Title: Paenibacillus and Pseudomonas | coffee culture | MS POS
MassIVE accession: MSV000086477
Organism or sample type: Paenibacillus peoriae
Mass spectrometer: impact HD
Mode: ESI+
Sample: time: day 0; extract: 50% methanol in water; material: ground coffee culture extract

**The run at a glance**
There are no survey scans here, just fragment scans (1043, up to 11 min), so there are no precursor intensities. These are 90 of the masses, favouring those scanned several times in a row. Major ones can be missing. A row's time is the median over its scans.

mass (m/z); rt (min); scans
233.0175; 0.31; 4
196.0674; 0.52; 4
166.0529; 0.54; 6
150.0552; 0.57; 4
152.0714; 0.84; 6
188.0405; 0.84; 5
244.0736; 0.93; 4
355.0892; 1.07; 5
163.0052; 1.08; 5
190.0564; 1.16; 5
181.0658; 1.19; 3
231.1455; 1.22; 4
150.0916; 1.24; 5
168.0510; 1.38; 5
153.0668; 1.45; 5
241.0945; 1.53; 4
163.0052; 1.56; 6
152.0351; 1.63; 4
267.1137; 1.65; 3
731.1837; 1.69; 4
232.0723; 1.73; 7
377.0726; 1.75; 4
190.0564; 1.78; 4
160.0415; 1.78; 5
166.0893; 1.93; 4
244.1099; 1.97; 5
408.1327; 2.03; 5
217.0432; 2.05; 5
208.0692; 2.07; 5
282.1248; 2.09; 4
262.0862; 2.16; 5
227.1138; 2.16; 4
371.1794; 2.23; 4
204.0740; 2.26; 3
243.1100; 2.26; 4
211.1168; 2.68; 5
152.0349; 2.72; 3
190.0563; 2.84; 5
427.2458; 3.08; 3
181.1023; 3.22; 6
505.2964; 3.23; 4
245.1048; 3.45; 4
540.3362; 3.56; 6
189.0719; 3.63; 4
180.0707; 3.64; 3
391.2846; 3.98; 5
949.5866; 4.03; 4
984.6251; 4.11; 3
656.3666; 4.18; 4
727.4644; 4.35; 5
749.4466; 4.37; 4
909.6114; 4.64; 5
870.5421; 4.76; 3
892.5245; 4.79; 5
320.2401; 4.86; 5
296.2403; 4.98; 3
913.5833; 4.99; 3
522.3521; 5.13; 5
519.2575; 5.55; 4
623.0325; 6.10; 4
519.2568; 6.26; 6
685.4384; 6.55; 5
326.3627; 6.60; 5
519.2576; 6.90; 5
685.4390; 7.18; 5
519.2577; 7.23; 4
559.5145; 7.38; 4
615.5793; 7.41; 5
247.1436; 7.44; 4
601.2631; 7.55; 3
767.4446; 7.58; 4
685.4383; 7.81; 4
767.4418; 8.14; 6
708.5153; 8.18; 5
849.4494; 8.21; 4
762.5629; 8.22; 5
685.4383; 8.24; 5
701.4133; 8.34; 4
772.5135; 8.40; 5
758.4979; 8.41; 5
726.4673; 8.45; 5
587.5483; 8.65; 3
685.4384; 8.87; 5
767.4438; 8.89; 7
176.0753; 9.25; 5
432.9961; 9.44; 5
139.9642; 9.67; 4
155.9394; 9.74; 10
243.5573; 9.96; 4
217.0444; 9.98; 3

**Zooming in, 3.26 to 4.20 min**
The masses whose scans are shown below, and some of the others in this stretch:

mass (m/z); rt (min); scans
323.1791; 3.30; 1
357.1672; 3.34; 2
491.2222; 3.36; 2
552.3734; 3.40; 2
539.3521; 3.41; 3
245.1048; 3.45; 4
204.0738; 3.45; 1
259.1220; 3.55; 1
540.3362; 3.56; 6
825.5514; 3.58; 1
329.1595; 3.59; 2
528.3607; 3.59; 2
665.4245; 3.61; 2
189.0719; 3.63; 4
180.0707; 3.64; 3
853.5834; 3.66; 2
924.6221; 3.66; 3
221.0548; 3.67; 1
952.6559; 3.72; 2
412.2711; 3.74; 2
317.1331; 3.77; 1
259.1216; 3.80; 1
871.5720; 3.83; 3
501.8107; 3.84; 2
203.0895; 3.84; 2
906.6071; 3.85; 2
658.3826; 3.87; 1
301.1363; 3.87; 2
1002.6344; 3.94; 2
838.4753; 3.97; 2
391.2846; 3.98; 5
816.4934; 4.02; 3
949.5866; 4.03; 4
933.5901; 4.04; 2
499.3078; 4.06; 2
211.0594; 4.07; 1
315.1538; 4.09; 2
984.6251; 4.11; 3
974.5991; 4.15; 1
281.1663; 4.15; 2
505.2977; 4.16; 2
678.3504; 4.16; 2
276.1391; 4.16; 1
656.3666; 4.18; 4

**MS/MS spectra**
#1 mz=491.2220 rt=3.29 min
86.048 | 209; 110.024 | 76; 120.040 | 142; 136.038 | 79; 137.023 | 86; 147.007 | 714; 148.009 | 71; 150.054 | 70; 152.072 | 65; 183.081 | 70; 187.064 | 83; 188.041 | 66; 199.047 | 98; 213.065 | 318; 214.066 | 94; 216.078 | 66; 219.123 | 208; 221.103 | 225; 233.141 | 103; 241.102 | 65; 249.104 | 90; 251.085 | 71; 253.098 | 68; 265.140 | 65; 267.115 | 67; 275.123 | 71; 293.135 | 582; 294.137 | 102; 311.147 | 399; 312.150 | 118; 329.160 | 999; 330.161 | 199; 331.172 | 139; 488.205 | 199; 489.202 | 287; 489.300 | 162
Fragments with one fitting formula: 152.072 C8H10NO2+, 110.024 C5H4NO2+.

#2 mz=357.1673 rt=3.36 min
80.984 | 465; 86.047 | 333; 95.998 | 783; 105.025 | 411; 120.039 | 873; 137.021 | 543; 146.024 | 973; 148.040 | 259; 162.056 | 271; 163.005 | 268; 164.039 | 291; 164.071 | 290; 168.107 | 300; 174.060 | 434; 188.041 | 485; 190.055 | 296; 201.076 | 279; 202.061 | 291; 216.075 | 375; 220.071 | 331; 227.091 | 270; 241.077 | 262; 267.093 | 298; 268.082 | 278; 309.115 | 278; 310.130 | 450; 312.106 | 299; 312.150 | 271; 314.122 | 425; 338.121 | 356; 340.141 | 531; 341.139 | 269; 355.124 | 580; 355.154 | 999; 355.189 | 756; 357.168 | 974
Losses from the precursor: NH3 to 340.141.

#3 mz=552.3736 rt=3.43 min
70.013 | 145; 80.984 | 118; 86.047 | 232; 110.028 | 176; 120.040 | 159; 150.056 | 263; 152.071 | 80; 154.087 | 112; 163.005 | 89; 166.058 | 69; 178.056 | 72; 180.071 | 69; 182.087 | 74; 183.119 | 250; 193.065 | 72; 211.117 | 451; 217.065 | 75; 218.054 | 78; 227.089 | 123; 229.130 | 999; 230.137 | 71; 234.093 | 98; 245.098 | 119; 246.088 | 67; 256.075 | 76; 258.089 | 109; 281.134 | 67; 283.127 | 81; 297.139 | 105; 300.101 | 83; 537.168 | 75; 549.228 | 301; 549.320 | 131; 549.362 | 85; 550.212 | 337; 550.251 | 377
Fragments with one fitting formula: 154.087 C8H12NO2+, 152.071 C8H10NO2+.

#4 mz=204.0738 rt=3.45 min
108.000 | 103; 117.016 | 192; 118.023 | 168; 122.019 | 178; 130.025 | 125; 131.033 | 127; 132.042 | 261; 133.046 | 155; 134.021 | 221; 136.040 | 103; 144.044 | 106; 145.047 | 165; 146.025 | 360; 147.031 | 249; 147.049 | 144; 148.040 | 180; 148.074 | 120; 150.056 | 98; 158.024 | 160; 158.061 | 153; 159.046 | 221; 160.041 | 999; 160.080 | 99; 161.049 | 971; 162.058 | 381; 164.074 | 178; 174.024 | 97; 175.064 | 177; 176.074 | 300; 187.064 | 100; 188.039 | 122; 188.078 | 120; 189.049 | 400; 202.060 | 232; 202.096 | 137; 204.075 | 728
Likely calcium adduct ion: CaC7H18NOS+. (p = 0.59)

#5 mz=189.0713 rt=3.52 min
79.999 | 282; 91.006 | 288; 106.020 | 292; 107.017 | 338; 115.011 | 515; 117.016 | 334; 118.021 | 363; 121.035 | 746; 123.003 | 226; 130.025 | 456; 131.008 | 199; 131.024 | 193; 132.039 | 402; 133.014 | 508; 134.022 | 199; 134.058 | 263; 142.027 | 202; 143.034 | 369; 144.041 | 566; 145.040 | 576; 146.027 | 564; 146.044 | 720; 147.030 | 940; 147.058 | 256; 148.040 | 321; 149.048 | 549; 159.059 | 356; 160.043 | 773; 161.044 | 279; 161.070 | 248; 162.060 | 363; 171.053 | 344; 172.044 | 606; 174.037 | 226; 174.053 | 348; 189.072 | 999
Losses from the precursor: NH3 to 172.044, HCN to 162.060, CH2O to 159.059.

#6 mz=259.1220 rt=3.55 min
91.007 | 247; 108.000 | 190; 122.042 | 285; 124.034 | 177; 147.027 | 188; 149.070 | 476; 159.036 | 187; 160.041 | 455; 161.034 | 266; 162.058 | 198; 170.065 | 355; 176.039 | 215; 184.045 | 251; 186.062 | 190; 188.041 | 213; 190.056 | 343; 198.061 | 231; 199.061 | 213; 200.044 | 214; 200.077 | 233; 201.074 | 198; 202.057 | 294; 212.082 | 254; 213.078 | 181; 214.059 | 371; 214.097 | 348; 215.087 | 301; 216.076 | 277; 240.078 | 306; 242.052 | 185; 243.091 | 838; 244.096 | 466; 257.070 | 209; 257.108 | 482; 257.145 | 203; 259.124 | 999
Ion formula probably C18H15N2+. This scan alone may not settle the call. Much of the strong signal is not assigned to this ion.

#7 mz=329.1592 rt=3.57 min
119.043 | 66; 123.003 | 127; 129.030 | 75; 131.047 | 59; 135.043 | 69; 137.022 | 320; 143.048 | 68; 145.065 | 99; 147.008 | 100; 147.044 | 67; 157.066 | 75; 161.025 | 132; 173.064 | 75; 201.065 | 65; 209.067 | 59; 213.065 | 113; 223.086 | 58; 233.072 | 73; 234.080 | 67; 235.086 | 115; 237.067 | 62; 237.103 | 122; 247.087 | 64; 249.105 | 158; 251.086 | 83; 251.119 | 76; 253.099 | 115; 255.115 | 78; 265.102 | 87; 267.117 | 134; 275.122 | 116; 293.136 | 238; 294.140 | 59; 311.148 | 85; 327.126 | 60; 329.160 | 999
Losses from the precursor: H2O to 311.148, 2 H2O to 293.136.

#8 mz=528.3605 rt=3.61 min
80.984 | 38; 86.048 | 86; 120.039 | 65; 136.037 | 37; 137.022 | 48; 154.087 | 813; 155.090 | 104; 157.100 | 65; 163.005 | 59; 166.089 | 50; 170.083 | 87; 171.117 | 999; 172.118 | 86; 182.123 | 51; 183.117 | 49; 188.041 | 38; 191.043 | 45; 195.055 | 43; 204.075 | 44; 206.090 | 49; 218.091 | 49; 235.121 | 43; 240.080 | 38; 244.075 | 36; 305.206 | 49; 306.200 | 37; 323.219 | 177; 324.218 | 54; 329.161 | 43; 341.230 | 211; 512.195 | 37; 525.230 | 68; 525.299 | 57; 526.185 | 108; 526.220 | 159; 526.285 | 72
Fragments with one fitting formula: 171.117 C13H15+, 154.087 C8H12NO2+.

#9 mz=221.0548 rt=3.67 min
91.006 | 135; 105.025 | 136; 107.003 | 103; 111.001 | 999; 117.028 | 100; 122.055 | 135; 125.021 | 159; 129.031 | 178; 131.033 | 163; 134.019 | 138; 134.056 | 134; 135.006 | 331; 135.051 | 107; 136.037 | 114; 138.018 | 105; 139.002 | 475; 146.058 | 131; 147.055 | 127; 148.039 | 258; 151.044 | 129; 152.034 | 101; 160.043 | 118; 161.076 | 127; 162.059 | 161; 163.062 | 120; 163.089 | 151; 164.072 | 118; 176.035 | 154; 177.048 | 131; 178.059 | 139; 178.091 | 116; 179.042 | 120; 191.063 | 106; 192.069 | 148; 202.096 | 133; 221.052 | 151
Candidate ion formulas, none certain: C8H11F2N2OS+ 0.20.

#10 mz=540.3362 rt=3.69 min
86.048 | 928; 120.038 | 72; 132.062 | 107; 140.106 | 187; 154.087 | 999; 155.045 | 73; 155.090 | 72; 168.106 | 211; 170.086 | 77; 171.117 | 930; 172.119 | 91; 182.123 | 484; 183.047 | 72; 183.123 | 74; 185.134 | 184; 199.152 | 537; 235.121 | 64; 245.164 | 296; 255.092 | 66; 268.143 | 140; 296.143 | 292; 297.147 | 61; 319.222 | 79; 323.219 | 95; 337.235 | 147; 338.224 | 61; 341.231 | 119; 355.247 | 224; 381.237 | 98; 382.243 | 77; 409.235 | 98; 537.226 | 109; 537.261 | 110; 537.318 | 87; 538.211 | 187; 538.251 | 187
Fragments with one fitting formula: 171.117 C13H15+, 155.045 C6H7N2O3+, 154.087 C8H12NO2+.

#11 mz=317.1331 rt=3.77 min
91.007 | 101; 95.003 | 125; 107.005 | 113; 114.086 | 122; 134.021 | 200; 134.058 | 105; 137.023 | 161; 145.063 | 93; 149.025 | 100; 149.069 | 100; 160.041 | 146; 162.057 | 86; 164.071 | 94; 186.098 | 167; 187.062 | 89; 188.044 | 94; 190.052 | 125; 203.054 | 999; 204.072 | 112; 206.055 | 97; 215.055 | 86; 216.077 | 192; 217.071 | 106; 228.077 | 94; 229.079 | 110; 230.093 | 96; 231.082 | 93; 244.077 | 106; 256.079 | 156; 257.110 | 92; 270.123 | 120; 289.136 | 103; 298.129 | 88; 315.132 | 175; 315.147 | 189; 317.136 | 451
Ion formula probably C17H21N2O2S+.

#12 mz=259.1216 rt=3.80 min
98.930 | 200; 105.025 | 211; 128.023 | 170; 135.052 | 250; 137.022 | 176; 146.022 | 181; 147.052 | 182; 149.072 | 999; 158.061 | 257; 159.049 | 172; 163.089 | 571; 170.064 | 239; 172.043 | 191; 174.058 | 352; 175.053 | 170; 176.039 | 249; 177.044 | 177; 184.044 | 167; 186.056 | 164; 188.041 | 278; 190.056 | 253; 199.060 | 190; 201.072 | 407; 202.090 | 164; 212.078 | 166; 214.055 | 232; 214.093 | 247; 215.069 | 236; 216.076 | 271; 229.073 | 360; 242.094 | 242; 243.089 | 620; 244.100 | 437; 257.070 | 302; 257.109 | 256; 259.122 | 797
Losses from the precursor: NH3 to 242.094. Candidate ion formulas, none certain: C10H19N4O2S+ 0.20; C11H20N2O3P+ 0.11.

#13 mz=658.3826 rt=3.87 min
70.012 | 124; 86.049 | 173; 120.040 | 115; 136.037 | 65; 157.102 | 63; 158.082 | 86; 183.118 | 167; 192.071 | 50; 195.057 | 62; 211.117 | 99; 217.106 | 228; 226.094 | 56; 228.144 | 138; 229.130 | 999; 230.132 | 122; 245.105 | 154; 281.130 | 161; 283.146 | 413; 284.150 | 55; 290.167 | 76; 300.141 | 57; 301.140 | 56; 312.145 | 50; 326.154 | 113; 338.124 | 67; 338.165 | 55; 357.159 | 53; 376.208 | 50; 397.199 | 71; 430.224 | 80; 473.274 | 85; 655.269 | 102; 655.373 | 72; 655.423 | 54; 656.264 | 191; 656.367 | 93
Fragments with one fitting formula: 158.082 C7H12NO3+, 157.102 C12H13+.

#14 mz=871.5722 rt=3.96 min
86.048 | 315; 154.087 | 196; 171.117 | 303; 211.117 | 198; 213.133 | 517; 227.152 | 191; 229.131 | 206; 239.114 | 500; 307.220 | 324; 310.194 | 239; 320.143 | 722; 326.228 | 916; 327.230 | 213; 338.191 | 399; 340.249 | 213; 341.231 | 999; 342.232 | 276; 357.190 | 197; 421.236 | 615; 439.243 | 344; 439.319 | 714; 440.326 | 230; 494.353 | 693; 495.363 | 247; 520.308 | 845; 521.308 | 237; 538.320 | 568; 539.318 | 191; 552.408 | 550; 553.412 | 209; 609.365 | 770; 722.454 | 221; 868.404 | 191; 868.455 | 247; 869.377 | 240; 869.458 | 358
Fragments with one fitting formula: 171.117 C13H15+, 154.087 C8H12NO2+.

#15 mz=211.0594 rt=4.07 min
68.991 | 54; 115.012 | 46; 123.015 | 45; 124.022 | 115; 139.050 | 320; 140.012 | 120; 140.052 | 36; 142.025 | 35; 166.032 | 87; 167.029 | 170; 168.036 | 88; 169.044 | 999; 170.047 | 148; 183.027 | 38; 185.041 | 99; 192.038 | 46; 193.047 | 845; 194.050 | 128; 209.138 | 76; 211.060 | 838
Losses from the precursor: H2O to 193.047. Fragments with one fitting formula: 139.050 C6H7N2O2+.

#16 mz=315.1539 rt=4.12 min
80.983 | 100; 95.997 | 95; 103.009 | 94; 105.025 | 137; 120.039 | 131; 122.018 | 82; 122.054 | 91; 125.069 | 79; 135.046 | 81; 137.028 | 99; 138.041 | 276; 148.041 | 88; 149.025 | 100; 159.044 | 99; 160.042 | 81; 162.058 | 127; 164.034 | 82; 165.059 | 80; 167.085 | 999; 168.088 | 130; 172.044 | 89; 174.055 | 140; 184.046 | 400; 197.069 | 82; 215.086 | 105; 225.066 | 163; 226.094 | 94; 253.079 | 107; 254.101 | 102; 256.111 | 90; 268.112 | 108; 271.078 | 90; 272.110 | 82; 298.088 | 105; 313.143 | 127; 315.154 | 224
Ion formula probably C18H23N2OS+.

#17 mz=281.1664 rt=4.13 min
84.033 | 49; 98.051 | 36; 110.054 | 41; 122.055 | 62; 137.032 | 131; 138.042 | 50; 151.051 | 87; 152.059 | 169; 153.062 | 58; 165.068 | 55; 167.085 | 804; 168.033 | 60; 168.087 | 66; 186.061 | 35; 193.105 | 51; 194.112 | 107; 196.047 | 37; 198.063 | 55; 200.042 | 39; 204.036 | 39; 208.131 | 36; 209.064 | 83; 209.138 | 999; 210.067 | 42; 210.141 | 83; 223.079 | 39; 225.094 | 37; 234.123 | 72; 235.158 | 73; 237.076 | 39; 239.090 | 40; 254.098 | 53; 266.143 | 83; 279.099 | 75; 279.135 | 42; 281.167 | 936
Ion formula probably C18H21N2O+. This scan alone may not settle the call.

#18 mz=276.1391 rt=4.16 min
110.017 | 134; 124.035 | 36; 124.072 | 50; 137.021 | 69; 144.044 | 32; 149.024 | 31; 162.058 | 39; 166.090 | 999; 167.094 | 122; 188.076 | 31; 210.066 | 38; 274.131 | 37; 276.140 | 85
Candidate ion formulas, none certain: C11H22N3O3S+ 0.10.

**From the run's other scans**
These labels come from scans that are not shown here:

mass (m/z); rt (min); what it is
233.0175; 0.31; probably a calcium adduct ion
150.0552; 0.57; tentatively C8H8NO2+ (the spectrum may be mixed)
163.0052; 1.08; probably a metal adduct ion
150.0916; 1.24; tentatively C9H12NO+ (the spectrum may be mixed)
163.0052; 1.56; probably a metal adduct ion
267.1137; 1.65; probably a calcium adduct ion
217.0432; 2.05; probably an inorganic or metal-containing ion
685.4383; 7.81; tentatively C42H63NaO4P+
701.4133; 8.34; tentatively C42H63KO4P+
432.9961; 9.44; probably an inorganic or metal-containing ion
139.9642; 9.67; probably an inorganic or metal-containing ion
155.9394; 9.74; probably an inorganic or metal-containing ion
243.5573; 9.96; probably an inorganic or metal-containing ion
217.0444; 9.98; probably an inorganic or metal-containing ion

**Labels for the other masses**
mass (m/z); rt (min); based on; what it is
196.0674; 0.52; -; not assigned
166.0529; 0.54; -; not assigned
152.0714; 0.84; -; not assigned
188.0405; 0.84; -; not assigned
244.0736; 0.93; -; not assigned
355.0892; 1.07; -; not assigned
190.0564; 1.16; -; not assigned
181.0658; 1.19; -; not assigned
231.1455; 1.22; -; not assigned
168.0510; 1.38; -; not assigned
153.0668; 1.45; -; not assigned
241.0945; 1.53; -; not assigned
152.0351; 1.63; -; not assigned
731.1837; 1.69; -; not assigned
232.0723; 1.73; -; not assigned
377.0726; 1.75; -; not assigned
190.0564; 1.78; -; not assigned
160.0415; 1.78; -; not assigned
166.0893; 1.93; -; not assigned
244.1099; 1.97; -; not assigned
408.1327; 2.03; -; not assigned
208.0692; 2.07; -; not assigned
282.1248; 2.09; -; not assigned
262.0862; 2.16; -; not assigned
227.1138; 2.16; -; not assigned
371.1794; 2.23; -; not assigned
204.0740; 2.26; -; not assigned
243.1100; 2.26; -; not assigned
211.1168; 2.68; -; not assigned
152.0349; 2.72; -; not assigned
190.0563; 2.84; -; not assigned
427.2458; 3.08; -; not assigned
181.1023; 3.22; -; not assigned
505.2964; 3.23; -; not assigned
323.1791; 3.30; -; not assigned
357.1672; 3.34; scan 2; not assigned
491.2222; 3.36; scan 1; not assigned
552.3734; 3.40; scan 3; not assigned
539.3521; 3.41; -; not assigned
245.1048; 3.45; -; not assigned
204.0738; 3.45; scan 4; probably a calcium adduct ion
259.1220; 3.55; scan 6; tentatively C18H15N2+ (the spectrum may be mixed)
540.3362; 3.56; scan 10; not assigned
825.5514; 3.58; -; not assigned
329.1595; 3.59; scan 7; not assigned
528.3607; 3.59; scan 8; not assigned
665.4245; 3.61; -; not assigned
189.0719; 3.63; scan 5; not assigned
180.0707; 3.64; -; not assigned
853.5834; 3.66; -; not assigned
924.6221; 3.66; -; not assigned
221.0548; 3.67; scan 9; not assigned
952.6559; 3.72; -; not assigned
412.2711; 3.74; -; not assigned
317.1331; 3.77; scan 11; tentatively C17H21N2O2S+
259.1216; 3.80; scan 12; not assigned
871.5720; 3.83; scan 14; not assigned
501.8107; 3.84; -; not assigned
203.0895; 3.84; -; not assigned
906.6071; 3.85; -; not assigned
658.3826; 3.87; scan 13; not assigned
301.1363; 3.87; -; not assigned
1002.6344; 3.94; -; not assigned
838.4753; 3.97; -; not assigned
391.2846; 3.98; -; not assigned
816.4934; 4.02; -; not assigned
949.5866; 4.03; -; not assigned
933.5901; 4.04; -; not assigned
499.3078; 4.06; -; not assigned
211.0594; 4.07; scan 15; not assigned
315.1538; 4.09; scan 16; tentatively C18H23N2OS+
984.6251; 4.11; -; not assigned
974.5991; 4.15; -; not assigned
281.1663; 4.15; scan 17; tentatively C18H21N2O+
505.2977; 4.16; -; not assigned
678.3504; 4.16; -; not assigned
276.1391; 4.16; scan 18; not assigned
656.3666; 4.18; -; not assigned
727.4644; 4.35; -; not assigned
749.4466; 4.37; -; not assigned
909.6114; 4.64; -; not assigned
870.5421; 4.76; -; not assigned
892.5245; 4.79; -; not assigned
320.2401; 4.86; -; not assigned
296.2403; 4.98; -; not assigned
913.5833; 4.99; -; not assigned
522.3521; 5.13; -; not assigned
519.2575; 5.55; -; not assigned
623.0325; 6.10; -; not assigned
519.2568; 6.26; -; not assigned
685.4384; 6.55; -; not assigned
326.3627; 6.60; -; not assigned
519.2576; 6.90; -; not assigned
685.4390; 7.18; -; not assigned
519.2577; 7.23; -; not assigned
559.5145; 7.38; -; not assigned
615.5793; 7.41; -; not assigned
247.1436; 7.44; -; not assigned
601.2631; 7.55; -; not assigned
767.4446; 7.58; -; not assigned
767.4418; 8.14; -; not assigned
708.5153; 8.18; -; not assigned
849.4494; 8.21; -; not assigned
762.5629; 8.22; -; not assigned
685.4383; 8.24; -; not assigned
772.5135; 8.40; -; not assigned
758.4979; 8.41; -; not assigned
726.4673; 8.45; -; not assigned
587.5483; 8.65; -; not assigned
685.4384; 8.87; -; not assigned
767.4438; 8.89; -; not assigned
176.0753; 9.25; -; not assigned